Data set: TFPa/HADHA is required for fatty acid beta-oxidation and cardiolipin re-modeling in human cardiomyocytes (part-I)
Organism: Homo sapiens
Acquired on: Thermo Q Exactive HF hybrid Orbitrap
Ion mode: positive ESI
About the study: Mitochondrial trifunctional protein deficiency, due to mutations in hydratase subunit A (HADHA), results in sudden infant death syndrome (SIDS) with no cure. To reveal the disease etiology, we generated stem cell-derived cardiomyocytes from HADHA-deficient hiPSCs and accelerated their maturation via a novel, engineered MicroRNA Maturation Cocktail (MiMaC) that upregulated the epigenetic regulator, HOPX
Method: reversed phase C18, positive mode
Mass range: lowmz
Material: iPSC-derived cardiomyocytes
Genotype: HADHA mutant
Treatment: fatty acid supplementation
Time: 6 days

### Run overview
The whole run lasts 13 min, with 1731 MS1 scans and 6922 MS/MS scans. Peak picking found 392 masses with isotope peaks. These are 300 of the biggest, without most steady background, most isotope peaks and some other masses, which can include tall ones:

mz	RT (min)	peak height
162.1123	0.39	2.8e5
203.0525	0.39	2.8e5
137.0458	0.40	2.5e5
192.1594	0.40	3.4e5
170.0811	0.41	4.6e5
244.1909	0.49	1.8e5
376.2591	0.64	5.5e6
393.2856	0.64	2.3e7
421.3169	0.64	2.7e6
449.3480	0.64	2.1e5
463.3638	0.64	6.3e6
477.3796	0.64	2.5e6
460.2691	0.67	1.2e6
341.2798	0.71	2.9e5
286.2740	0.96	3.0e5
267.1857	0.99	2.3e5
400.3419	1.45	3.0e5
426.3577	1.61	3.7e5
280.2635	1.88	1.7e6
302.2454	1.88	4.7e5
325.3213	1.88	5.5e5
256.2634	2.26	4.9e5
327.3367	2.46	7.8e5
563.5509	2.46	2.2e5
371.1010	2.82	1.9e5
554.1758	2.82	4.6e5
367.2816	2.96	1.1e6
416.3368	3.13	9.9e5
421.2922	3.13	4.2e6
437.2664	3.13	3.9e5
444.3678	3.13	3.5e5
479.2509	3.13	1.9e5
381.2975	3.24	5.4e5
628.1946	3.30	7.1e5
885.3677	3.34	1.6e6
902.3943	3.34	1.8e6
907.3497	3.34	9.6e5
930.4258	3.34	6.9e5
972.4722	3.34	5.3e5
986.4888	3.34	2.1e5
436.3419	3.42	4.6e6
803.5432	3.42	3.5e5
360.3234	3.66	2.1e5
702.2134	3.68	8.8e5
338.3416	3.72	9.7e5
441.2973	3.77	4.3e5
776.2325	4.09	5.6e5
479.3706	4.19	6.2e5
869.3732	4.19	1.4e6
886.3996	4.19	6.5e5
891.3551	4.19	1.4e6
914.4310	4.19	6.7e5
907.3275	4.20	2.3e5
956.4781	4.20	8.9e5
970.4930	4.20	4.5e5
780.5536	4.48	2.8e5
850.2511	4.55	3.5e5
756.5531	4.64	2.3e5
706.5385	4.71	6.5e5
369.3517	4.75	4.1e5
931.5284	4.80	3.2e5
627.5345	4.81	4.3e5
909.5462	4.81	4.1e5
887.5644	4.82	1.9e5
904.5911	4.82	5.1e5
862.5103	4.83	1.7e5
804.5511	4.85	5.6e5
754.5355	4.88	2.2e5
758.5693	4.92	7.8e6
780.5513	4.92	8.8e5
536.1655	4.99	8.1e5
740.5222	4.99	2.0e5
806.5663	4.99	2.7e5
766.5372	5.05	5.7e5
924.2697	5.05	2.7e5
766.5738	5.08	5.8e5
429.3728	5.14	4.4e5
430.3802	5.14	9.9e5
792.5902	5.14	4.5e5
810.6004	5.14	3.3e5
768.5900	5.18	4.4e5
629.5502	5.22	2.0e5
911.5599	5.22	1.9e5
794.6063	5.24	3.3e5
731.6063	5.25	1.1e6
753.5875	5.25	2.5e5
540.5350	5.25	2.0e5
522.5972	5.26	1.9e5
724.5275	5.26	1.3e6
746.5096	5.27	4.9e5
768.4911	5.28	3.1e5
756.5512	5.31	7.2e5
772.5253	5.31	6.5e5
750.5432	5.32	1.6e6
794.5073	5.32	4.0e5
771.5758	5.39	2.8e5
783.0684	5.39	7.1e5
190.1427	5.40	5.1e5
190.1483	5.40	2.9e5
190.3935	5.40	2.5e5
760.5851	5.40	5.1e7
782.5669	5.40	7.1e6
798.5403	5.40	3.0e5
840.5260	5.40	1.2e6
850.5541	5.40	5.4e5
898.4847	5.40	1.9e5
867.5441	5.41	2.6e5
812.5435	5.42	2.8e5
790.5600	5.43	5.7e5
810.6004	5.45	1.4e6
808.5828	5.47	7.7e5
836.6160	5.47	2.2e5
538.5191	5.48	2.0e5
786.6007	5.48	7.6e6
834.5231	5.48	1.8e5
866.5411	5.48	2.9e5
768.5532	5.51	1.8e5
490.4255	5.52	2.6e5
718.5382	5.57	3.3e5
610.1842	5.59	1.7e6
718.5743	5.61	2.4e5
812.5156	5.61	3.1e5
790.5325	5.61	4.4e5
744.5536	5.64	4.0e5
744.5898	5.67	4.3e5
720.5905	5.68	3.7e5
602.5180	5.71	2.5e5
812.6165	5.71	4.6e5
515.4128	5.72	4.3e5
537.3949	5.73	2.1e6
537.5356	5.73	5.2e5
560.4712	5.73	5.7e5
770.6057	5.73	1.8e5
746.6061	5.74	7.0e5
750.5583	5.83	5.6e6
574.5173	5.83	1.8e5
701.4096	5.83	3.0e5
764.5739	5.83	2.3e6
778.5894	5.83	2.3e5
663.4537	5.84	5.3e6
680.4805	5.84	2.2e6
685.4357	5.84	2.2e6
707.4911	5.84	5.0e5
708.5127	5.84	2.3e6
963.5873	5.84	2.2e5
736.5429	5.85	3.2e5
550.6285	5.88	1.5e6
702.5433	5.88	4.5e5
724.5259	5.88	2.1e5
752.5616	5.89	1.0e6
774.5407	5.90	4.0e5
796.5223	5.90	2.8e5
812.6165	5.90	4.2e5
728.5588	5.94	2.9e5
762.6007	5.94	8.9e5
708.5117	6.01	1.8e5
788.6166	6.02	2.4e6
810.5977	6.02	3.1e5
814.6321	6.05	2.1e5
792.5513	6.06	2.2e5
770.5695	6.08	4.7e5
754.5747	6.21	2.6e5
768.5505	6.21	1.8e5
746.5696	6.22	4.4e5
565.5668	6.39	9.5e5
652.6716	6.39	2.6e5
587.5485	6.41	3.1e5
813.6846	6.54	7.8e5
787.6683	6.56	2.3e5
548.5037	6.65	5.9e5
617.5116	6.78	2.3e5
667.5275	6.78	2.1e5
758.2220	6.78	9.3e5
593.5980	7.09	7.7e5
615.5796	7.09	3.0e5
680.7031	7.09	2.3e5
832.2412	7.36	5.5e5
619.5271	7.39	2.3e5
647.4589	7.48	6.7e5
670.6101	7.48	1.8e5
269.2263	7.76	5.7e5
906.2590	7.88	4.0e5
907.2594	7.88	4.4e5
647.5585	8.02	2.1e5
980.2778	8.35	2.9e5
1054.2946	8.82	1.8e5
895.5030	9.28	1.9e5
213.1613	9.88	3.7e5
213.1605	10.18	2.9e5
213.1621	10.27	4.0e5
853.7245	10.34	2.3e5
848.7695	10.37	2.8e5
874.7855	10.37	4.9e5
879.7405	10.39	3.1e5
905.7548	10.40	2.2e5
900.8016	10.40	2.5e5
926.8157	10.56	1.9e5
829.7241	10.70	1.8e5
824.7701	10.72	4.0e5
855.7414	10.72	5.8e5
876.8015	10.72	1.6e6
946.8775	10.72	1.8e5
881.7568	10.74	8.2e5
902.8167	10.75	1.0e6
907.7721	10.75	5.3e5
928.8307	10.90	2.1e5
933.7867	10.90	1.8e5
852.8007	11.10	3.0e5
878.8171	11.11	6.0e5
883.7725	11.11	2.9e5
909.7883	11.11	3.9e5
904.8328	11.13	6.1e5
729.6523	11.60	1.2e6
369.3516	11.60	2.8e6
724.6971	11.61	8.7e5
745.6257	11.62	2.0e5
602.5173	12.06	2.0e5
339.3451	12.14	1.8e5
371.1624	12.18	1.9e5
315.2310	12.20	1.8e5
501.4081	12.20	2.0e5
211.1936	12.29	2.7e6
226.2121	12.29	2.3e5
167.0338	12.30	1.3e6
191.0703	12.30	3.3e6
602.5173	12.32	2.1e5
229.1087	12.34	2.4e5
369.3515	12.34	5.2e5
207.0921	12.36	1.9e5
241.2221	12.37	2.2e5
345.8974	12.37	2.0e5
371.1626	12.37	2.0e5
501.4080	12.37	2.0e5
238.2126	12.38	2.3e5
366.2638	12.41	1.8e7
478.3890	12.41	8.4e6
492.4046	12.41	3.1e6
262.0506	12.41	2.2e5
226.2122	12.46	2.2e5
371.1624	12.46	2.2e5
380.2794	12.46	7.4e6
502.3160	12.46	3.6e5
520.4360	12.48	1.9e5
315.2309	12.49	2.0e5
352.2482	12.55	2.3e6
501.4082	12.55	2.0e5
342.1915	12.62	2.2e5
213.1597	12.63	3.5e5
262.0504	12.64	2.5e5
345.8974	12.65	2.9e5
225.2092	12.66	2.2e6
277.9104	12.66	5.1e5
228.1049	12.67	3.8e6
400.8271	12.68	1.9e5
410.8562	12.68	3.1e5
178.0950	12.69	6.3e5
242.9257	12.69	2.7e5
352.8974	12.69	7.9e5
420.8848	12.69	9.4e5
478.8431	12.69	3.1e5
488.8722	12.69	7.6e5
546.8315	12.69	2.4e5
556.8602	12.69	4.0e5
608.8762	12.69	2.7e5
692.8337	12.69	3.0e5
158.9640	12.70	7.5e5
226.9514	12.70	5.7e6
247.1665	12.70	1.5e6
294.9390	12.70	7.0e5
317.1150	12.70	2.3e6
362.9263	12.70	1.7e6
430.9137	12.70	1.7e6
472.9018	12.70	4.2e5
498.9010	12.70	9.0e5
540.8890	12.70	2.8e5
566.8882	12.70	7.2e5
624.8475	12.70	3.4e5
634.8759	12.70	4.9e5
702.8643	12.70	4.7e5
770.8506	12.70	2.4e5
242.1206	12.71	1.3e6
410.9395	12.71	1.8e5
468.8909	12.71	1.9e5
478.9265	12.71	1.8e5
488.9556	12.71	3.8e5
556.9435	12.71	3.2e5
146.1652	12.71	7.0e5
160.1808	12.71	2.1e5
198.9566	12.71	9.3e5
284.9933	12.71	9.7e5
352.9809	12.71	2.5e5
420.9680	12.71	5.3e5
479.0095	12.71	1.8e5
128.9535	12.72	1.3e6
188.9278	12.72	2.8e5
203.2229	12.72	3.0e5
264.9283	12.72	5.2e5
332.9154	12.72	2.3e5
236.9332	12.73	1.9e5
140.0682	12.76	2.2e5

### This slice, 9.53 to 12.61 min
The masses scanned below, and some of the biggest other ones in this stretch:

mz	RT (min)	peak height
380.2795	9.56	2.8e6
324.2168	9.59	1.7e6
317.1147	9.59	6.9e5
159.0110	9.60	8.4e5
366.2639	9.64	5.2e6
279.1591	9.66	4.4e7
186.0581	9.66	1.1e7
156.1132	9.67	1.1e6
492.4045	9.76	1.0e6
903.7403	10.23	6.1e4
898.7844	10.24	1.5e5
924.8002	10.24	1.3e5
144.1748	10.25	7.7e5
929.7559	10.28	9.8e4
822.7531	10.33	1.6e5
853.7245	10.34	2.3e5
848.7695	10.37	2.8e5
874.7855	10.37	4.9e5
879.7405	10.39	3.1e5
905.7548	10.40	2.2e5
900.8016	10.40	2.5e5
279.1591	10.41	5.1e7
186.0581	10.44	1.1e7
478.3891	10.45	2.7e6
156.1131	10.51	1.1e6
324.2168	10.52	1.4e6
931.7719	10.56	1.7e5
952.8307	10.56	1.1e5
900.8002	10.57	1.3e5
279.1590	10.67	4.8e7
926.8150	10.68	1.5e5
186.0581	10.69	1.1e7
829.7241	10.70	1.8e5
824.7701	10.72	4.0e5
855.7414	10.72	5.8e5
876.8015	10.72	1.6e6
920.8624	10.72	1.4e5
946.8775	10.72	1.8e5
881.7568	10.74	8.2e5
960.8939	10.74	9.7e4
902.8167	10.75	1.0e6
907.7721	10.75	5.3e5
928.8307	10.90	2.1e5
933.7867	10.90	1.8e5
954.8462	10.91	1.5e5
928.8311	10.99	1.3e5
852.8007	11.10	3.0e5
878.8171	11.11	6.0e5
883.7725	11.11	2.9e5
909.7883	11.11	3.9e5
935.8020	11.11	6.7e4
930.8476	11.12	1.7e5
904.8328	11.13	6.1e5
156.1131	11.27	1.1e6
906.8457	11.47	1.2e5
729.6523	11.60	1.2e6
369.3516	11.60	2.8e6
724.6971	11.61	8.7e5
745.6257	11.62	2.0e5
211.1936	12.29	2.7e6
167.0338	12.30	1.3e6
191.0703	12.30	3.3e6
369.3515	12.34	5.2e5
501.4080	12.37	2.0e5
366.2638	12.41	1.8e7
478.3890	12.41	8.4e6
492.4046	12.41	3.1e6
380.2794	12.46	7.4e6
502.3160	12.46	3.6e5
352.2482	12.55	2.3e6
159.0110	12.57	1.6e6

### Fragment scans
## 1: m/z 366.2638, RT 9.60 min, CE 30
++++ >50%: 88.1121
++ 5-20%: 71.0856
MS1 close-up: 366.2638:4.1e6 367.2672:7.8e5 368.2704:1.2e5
Tentative composition C21H36NO4+. (p = 0.74).
Peaks:
  71.0856: C5H11+
  88.1121: C5H14N+

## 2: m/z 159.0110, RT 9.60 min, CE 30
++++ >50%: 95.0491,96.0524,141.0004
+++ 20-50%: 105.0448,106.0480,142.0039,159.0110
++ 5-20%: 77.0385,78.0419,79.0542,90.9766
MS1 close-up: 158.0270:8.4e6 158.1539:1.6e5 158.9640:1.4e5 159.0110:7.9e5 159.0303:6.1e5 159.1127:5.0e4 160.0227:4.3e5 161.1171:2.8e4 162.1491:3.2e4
C6H6O3S, seen as [M+H]+; assigned to Benzenesulfonic acid, O=S(=O)(O)c1ccccc1. The spectrum may be mixed.

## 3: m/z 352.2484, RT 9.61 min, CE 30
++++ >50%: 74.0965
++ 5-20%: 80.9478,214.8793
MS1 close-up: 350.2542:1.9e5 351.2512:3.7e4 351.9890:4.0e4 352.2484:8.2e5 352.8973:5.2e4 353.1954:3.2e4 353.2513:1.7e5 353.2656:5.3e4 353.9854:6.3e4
Tentative composition C20H34NO4+. A better scan would help confirm this. (p = 0.90).
Peaks:
  74.0965: C4H12N+

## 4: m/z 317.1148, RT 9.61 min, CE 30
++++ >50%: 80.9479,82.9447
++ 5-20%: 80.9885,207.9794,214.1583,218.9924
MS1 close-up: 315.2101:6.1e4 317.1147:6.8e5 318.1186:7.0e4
Composition C16H22KO4+; not identified further. This ion alone may not settle the call. Some main peaks are unassigned, so the spectrum may be mixed.

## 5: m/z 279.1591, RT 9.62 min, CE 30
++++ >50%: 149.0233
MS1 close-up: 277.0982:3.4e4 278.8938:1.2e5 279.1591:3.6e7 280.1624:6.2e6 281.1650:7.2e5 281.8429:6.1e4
[M+H]+ of C16H22O4; a weak lead is Dibutyl phthalate, CCCCOC(=O)c1ccccc1C(=O)OCCCC or something close to it. (p = 0.63). Likely class: Benzene and substituted derivatives.
Peaks:
  149.0233: C8H5O3+
Chance of each structure for C16H22O4 [M+H]+:
  Dibutyl phthalate, CCCCOC(=O)c1ccccc1C(=O)OCCCC 48%
  Diisobutyl phthalate, CC(C)COC(=O)c1ccccc1C(=O)OCC(C)C 7%
  Octyl hydrogen phthalate, CCCCCCCCOC(=O)c1ccccc1C(=O)O 6%
  none of these 39%

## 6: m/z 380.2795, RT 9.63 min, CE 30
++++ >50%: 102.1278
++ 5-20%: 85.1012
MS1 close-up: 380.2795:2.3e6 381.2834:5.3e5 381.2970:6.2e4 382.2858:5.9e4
Tentative composition C22H38NO4+. (p = 0.74).
Peaks:
  85.1012: C6H13+
  102.1278: C6H16N+

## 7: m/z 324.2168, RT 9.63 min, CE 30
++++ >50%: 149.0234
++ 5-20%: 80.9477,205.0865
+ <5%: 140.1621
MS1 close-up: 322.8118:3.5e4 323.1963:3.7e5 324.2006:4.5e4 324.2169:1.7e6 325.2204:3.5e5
Ion C18H30NO4+, likely [M+NH4]+ of C18H26O4; structure open. (p = 0.98). Likely class: Benzene and substituted derivatives.
Peaks:
  149.0234: C8H5O3+
Chance of each structure for C18H26O4 [M+NH4]+:
  1-O-butyl 2-O-hexyl benzene-1,2-dicarboxylate, CCCCCCOC(=O)c1ccccc1C(=O)OCCCC 12%
  none of these 88%

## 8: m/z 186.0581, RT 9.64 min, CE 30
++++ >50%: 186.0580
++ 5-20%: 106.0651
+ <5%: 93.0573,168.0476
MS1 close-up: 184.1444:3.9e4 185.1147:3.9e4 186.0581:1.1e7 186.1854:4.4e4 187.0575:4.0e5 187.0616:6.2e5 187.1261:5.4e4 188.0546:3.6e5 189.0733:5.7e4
Tentative composition C8H12NO2S+. The call may need more than this one scan. (p = 0.82).
Peaks:
  93.0573: C6H7N+•
  106.0651: C7H8N+ (CH4O2S lost)
  168.0476: C8H10NOS+ (H2O lost)
  186.0580: C8H12NO2S+ precursor

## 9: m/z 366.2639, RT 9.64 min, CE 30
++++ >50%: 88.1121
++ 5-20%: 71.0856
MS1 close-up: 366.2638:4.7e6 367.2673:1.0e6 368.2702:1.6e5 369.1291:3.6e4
Tentative composition C21H36NO4+. (p = 0.74).
Peaks:
  71.0856: C5H11+
  88.1121: C5H14N+

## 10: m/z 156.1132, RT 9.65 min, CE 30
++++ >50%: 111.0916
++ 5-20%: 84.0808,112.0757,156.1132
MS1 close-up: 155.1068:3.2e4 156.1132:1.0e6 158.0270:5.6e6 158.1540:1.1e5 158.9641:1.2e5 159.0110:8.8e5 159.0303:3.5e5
Ion C7H14N3O+, likely [M+H]+ of C7H13N3O; structure open. (p = 0.71). Likely class: Carboxylic acids and derivatives.
Peaks:
  84.0808: C5H10N+ (C2H4N2O lost)
  111.0916: C6H11N2+ (CH3NO lost)
  112.0757: C6H10NO+ (CH4N2 lost)
  156.1132: C7H14N3O+ precursor

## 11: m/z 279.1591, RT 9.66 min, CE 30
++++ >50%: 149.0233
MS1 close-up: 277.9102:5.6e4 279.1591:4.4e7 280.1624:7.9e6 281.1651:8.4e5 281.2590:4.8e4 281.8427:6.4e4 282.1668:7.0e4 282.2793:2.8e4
[M+H]+ of C16H22O4; a weak lead is Dibutyl phthalate, CCCCOC(=O)c1ccccc1C(=O)OCCCC or something close to it. (p = 0.62). Likely class: Benzene and substituted derivatives.
Peaks:
  149.0233: C8H5O3+
Chance of each structure for C16H22O4 [M+H]+:
  Dibutyl phthalate, CCCCOC(=O)c1ccccc1C(=O)OCCCC 48%
  Diisobutyl phthalate, CC(C)COC(=O)c1ccccc1C(=O)OCC(C)C 7%
  Octyl hydrogen phthalate, CCCCCCCCOC(=O)c1ccccc1C(=O)O 5%
  none of these 40%

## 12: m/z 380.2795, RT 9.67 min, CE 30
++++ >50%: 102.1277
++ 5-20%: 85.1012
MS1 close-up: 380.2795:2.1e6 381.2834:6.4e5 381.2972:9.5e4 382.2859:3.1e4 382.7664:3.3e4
Tentative composition C22H38NO4+. (p = 0.82).
Peaks:
  85.1012: C6H13+
  102.1277: C6H16N+

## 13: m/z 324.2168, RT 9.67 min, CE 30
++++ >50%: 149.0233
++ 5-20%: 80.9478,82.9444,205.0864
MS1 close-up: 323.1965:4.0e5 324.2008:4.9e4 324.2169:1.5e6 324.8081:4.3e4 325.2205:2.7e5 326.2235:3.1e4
Ion C18H30NO4+, likely [M+NH4]+ of C18H26O4; structure open. (p = 0.98). Likely class: Benzene and substituted derivatives.
Peaks:
  149.0233: C8H5O3+
Chance of each structure for C18H26O4 [M+NH4]+:
  1-O-butyl 2-O-hexyl benzene-1,2-dicarboxylate, CCCCCCOC(=O)c1ccccc1C(=O)OCCCC 12%
  none of these 88%

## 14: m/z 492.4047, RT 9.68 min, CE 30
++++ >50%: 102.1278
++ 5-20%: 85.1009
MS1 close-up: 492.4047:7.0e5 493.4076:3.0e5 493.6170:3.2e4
Tentative composition C30H54NO4+. (p = 0.69).
Peaks:
  85.1009: C6H13+
  102.1278: C6H16N+

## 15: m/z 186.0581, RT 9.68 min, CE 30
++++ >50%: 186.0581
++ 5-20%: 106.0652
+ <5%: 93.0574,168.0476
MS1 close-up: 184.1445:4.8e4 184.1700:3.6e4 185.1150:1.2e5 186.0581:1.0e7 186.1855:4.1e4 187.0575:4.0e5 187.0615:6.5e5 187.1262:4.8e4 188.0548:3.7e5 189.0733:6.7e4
Tentative composition C8H12NO2S+. The call may need more than this one scan. (p = 0.81).
Peaks:
  93.0574: C6H7N+•
  106.0652: C7H8N+ (CH4O2S lost)
  168.0476: C8H10NOS+ (H2O lost)
  186.0581: C8H12NO2S+ precursor

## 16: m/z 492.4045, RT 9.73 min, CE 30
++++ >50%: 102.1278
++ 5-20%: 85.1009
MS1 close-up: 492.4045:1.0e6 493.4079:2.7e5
Tentative composition C30H54NO4+. (p = 0.69).
Peaks:
  85.1009: C6H13+
  102.1278: C6H16N+

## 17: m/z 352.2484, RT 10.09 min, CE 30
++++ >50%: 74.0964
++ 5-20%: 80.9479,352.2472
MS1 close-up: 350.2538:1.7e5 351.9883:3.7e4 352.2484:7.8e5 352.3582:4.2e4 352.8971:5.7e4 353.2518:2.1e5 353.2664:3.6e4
Composition C20H34NO4+; not identified further. (p = 0.91).
Peaks:
  74.0964: C4H12N+
  352.2472: C20H34NO4+ precursor

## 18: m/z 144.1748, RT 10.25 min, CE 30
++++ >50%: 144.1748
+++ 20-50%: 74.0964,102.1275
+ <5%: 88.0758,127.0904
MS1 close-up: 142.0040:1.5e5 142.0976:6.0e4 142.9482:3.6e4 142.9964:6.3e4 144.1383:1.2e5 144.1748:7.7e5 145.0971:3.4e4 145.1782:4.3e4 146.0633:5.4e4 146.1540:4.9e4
Ion C9H22N+, likely [M+H]+ of C9H21N; structure open. (p = 0.94). Likely class: Organonitrogen compounds.
Peaks:
  74.0964: C4H12N+ (C5H10 lost)
  102.1275: C6H16N+ (C3H6 lost)
  144.1748: C9H22N+ precursor

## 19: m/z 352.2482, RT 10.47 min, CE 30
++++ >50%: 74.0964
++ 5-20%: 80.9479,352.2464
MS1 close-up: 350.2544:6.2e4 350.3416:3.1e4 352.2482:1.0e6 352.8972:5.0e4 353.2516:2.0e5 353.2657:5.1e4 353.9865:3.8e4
Tentative composition C20H34NO4+. (p = 0.69).
Peaks:
  74.0964: C4H12N+
  352.2464: C20H34NO4+ precursor

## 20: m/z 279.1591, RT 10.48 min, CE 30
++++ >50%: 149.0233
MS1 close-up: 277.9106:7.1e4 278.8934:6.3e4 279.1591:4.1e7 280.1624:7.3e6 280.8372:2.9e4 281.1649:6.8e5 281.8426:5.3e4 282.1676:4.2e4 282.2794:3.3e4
[M+H]+ of C16H22O4; a weak lead is Dibutyl phthalate, CCCCOC(=O)c1ccccc1C(=O)OCCCC or something close to it. (p = 0.64). Likely class: Benzene and substituted derivatives.
Peaks:
  149.0233: C8H5O3+
Chance of each structure for C16H22O4 [M+H]+:
  Dibutyl phthalate, CCCCOC(=O)c1ccccc1C(=O)OCCCC 48%
  Diisobutyl phthalate, CC(C)COC(=O)c1ccccc1C(=O)OCC(C)C 7%
  Octyl hydrogen phthalate, CCCCCCCCOC(=O)c1ccccc1C(=O)O 5%
  Butyl isobutyl phthalate, CCCCOC(=O)c1ccccc1C(=O)OCC(C)C 3%
  none of these 37%

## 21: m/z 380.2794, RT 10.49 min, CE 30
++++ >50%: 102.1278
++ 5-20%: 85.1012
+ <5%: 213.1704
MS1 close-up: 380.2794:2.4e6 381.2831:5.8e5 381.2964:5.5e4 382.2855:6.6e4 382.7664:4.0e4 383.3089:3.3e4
Tentative composition C22H38NO4+. (p = 0.82).
Peaks:
  85.1012: C6H13+
  102.1278: C6H16N+

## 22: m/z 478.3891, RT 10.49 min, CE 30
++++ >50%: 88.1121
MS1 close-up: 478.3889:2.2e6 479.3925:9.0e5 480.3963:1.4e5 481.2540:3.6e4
Tentative composition C29H52NO4+. (p = 0.81).
Peaks:
  88.1121: C5H14N+

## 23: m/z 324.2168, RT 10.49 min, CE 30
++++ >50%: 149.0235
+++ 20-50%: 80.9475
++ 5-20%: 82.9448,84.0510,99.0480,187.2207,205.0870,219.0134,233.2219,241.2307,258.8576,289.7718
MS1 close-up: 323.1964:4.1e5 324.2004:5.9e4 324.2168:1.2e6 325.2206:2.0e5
Ion C18H30NO4+, likely [M+NH4]+ of C18H26O4; structure open. (p = 0.90). Likely class: Benzene and substituted derivatives. A better scan would help confirm this.
Peaks:
  149.0235: C8H5O3+

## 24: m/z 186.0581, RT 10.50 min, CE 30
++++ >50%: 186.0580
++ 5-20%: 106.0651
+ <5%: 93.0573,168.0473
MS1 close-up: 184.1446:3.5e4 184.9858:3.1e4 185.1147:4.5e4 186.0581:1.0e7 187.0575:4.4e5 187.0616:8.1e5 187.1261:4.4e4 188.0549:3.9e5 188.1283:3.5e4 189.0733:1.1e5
Tentative composition C8H12NO2S+. The call may need more than this one scan. (p = 0.73).
Peaks:
  93.0573: C6H7N+•
  106.0651: C7H8N+ (CH4O2S lost)
  168.0473: C8H10NOS+ (H2O lost)
  186.0580: C8H12NO2S+ precursor

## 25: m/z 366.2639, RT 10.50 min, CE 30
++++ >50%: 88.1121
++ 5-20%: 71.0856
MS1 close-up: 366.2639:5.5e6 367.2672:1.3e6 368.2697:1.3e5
Tentative composition C21H36NO4+. (p = 0.88).
Peaks:
  71.0856: C5H11+
  88.1121: C5H14N+

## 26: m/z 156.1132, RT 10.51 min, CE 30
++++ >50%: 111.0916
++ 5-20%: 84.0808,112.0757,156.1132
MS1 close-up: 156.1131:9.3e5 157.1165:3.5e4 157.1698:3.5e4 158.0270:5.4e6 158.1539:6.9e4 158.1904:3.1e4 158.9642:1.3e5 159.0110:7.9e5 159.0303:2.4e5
Ion C7H14N3O+, likely [M+H]+ of C7H13N3O; structure open. (p = 0.71). Likely class: Carboxylic acids and derivatives.
Peaks:
  84.0808: C5H10N+ (C2H4N2O lost)
  111.0916: C6H11N2+ (CH3NO lost)
  112.0757: C6H10NO+ (CH4N2 lost)
  156.1132: C7H14N3O+ precursor

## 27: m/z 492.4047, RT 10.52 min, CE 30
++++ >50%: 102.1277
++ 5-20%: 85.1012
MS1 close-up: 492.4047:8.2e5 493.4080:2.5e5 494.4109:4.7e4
Tentative composition C30H54NO4+. (p = 0.69).
Peaks:
  85.1012: C6H13+
  102.1277: C6H16N+

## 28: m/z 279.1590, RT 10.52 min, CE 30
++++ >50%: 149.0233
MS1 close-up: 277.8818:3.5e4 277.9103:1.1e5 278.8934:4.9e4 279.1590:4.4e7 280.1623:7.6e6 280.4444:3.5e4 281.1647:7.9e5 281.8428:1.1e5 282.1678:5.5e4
[M+H]+ of C16H22O4; a weak lead is Dibutyl phthalate, CCCCOC(=O)c1ccccc1C(=O)OCCCC or something close to it. (p = 0.64). Likely class: Benzene and substituted derivatives.
Peaks:
  149.0233: C8H5O3+
Chance of each structure for C16H22O4 [M+H]+:
  Dibutyl phthalate, CCCCOC(=O)c1ccccc1C(=O)OCCCC 48%
  Diisobutyl phthalate, CC(C)COC(=O)c1ccccc1C(=O)OCC(C)C 6%
  Octyl hydrogen phthalate, CCCCCCCCOC(=O)c1ccccc1C(=O)O 6%
  none of these 40%

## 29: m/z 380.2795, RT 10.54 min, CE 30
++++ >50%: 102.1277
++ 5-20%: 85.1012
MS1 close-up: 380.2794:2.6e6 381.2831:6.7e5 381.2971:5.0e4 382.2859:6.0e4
Tentative composition C22H38NO4+. (p = 0.82).
Peaks:
  85.1012: C6H13+
  102.1277: C6H16N+

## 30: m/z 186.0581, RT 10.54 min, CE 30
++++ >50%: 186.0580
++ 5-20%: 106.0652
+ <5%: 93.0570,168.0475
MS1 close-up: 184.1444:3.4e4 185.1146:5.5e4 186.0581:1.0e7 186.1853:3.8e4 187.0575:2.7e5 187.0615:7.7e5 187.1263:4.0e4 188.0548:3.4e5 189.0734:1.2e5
Tentative composition C8H12NO2S+. The call may need more than this one scan. (p = 0.82).
Peaks:
  93.0570: C6H7N+•
  106.0652: C7H8N+ (CH4O2S lost)
  168.0475: C8H10NOS+ (H2O lost)
  186.0580: C8H12NO2S+ precursor

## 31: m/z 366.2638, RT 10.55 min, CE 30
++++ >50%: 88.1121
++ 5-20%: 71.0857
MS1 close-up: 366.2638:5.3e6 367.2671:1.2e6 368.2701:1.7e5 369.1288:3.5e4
Tentative composition C21H36NO4+. (p = 0.74).
Peaks:
  71.0857: C5H11+
  88.1121: C5H14N+

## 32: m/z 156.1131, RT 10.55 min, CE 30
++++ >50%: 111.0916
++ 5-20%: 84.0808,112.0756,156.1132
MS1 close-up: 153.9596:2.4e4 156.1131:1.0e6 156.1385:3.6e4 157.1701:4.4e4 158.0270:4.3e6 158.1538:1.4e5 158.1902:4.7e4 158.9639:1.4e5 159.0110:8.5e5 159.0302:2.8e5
Ion C7H14N3O+, likely [M+H]+ of C7H13N3O; structure open. (p = 0.71). Likely class: Carboxylic acids and derivatives.
Peaks:
  84.0808: C5H10N+ (C2H4N2O lost)
  111.0916: C6H11N2+ (CH3NO lost)
  112.0756: C6H10NO+ (CH4N2 lost)
  156.1132: C7H14N3O+ precursor

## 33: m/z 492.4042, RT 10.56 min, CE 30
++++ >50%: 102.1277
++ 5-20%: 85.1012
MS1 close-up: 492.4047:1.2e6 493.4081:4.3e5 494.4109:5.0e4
Tentative composition C30H54NO4+. (p = 0.69).
Peaks:
  85.1012: C6H13+
  102.1277: C6H16N+

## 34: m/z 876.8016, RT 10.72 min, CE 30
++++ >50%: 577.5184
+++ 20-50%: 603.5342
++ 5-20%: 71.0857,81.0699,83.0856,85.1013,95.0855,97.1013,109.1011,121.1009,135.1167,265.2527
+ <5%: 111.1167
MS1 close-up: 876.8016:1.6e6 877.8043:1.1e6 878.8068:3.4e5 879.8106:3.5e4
[M+NH4]+ of TG 52:2, C55H102O6 (rule-based lipid annotation).
Peaks:
  71.0857: C5H11+
  81.0699: C6H9+
  83.0856: C6H11+
  85.1013: C6H13+
  95.0855: C7H11+
  97.1013: C7H13+
  109.1011: C8H13+
  111.1167: C8H15+
  121.1009: C9H13+
  135.1167: C10H15+
  265.2527: C18H33O+
  577.5184: C37H69O4+
  603.5342: C39H71O4+

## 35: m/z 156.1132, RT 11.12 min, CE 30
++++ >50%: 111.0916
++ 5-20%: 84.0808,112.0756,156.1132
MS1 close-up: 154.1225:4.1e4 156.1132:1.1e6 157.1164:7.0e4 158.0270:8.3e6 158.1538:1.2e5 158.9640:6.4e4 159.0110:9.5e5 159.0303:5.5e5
Ion C7H14N3O+, likely [M+H]+ of C7H13N3O; structure open. (p = 0.71). Likely class: Carboxylic acids and derivatives.
Peaks:
  84.0808: C5H10N+ (C2H4N2O lost)
  111.0916: C6H11N2+ (CH3NO lost)
  112.0756: C6H10NO+ (CH4N2 lost)
  156.1132: C7H14N3O+ precursor

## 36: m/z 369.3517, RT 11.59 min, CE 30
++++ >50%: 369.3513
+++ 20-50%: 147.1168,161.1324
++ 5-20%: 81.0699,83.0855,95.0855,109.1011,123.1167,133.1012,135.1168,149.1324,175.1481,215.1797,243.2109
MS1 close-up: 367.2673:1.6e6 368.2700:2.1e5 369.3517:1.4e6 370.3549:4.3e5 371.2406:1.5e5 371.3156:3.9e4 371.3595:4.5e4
Composition C27H45+; not identified further. (p = 1.00). Likely class: Steroids and steroid derivatives.
Peaks:
  81.0699: C6H9+
  83.0855: C6H11+
  95.0855: C7H11+
  109.1011: C8H13+
  123.1167: C9H15+
  133.1012: C10H13+
  135.1168: C10H15+
  147.1168: C11H15+
  149.1324: C11H17+
  161.1324: C12H17+
  175.1481: C13H19+
  215.1797: C16H23+
  243.2109: C18H27+
  369.3513: C27H45+ precursor

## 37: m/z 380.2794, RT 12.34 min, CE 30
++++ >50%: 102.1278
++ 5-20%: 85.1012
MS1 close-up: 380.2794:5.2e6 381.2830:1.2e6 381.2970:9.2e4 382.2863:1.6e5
Composition C22H38NO4+; not identified further. (p = 0.93).
Peaks:
  85.1012: C6H13+
  102.1278: C6H16N+

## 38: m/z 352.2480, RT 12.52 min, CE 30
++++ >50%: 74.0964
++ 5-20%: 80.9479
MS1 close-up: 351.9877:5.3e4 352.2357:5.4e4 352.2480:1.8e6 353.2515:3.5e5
Composition C20H34NO4+; not identified further. (p = 0.95).
Peaks:
  74.0964: C4H12N+

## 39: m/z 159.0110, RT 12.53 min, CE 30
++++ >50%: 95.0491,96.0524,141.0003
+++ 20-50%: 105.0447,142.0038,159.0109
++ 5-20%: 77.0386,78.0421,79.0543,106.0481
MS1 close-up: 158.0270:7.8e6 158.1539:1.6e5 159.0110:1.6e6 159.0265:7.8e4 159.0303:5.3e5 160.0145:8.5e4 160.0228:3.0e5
C6H6O3S, seen as [M+H]+; assigned to Benzenesulfonic acid, O=S(=O)(O)c1ccccc1. (p = 0.96). Likely class: Benzene and substituted derivatives.
Peaks:
  77.0386: C6H5+ phenyl
  79.0543: C6H7+ (SO3 lost)
  95.0491: C6H7O+ (O2S lost)
  141.0003: C6H5O2S+ (H2O lost)
  159.0109: C6H7O3S+ precursor
Chance of each structure for C6H6O3S [M+H]+:
  Benzenesulfonic acid, O=S(=O)(O)c1ccccc1 96%
  none of these 4%

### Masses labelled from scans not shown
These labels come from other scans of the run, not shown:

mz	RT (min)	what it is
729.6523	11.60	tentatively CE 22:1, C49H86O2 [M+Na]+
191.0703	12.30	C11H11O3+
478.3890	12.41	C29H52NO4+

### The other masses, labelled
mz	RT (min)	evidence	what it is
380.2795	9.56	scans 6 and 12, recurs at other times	tentatively C22H38NO4+ (perhaps background, or a peak's tail)
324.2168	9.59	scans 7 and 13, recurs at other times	probably C18H26O4 [M+NH4]+ (perhaps background, or a peak's tail)
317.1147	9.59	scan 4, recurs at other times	probably C16H22KO4+ (the spectrum may be mixed) (perhaps background, or a peak's tail)
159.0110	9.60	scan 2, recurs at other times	likely Benzenesulfonic acid, C6H6O3S [M+H]+ (the spectrum may be mixed), usually a lab contaminant (perhaps background, or a peak's tail)
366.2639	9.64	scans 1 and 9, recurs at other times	tentatively C21H36NO4+ (perhaps background, or a peak's tail)
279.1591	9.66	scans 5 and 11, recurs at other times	tentatively Dibutyl phthalate or an isomer, C16H22O4 [M+H]+, usually a lab contaminant (perhaps background, or a peak's tail)
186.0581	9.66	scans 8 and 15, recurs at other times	tentatively C8H12NO2S+ (perhaps background, or a peak's tail)
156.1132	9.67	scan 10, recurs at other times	probably C7H13N3O [M+H]+ (perhaps background, or a peak's tail)
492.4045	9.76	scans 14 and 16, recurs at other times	tentatively C30H54NO4+ (perhaps background, or a peak's tail)
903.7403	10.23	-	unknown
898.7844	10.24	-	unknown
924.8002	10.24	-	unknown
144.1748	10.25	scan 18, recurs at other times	probably C9H21N [M+H]+ (perhaps background, or a peak's tail)
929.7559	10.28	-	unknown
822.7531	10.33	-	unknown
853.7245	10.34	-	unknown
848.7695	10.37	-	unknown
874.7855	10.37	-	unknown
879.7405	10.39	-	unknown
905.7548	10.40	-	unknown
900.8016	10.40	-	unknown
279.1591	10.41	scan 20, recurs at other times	tentatively Dibutyl phthalate or an isomer, C16H22O4 [M+H]+, usually a lab contaminant (perhaps background, or a peak's tail)
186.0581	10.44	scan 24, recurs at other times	tentatively C8H12NO2S+ (perhaps background, or a peak's tail)
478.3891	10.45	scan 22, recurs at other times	tentatively C29H52NO4+ (perhaps background, or a peak's tail)
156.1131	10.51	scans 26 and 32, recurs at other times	probably C7H13N3O [M+H]+ (perhaps background, or a peak's tail)
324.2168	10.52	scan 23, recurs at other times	probably C18H26O4 [M+NH4]+ (perhaps background, or a peak's tail)
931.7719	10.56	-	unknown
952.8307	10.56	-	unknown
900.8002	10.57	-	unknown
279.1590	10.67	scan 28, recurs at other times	tentatively Dibutyl phthalate or an isomer, C16H22O4 [M+H]+, usually a lab contaminant (perhaps background, or a peak's tail)
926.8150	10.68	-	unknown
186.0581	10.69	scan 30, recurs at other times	tentatively C8H12NO2S+ (perhaps background, or a peak's tail)
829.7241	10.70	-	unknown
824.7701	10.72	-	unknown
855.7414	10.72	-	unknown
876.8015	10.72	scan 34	TG 52:2, C55H102O6 [M+NH4]+
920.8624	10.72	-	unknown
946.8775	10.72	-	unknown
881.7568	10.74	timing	probably [M+Na]+ of the molecule that gives 876.8015 (TG 52:2)
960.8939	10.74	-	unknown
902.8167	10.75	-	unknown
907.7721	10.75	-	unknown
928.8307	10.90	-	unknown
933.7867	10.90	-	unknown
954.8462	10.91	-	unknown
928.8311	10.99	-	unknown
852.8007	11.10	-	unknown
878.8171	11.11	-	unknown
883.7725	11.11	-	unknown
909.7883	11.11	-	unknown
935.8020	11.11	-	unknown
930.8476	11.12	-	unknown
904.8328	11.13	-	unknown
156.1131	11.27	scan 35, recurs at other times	probably C7H13N3O [M+H]+ (perhaps background, or a peak's tail)
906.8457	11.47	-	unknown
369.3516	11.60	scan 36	C27H45+
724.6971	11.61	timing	probably [M+NH4]+ of the molecule that gives 729.6523 (tentatively CE 22:1)
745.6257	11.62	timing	probably [M+K]+ of the molecule that gives 729.6523 (tentatively CE 22:1)
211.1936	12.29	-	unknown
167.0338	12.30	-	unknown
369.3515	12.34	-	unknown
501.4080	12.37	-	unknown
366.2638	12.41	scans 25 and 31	tentatively C21H36NO4+
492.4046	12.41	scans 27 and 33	tentatively C30H54NO4+
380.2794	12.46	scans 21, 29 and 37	tentatively C22H38NO4+
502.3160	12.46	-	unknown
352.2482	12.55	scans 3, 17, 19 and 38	tentatively C20H34NO4+
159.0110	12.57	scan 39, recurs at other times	Benzenesulfonic acid, C6H6O3S [M+H]+, usually a lab contaminant (perhaps background, or a peak's tail)

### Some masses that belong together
- At 10.72 min, 2 masses probably come from one molecule, TG 52:2 (C55H102O6): 876.8015 [M+NH4]+ and 881.7568 [M+Na]+.
- At 11.60 min, 3 masses probably come from one molecule, tentatively CE 22:1 (C49H86O2): 729.6523 [M+Na]+, 724.6971 [M+NH4]+ and 745.6257 [M+K]+.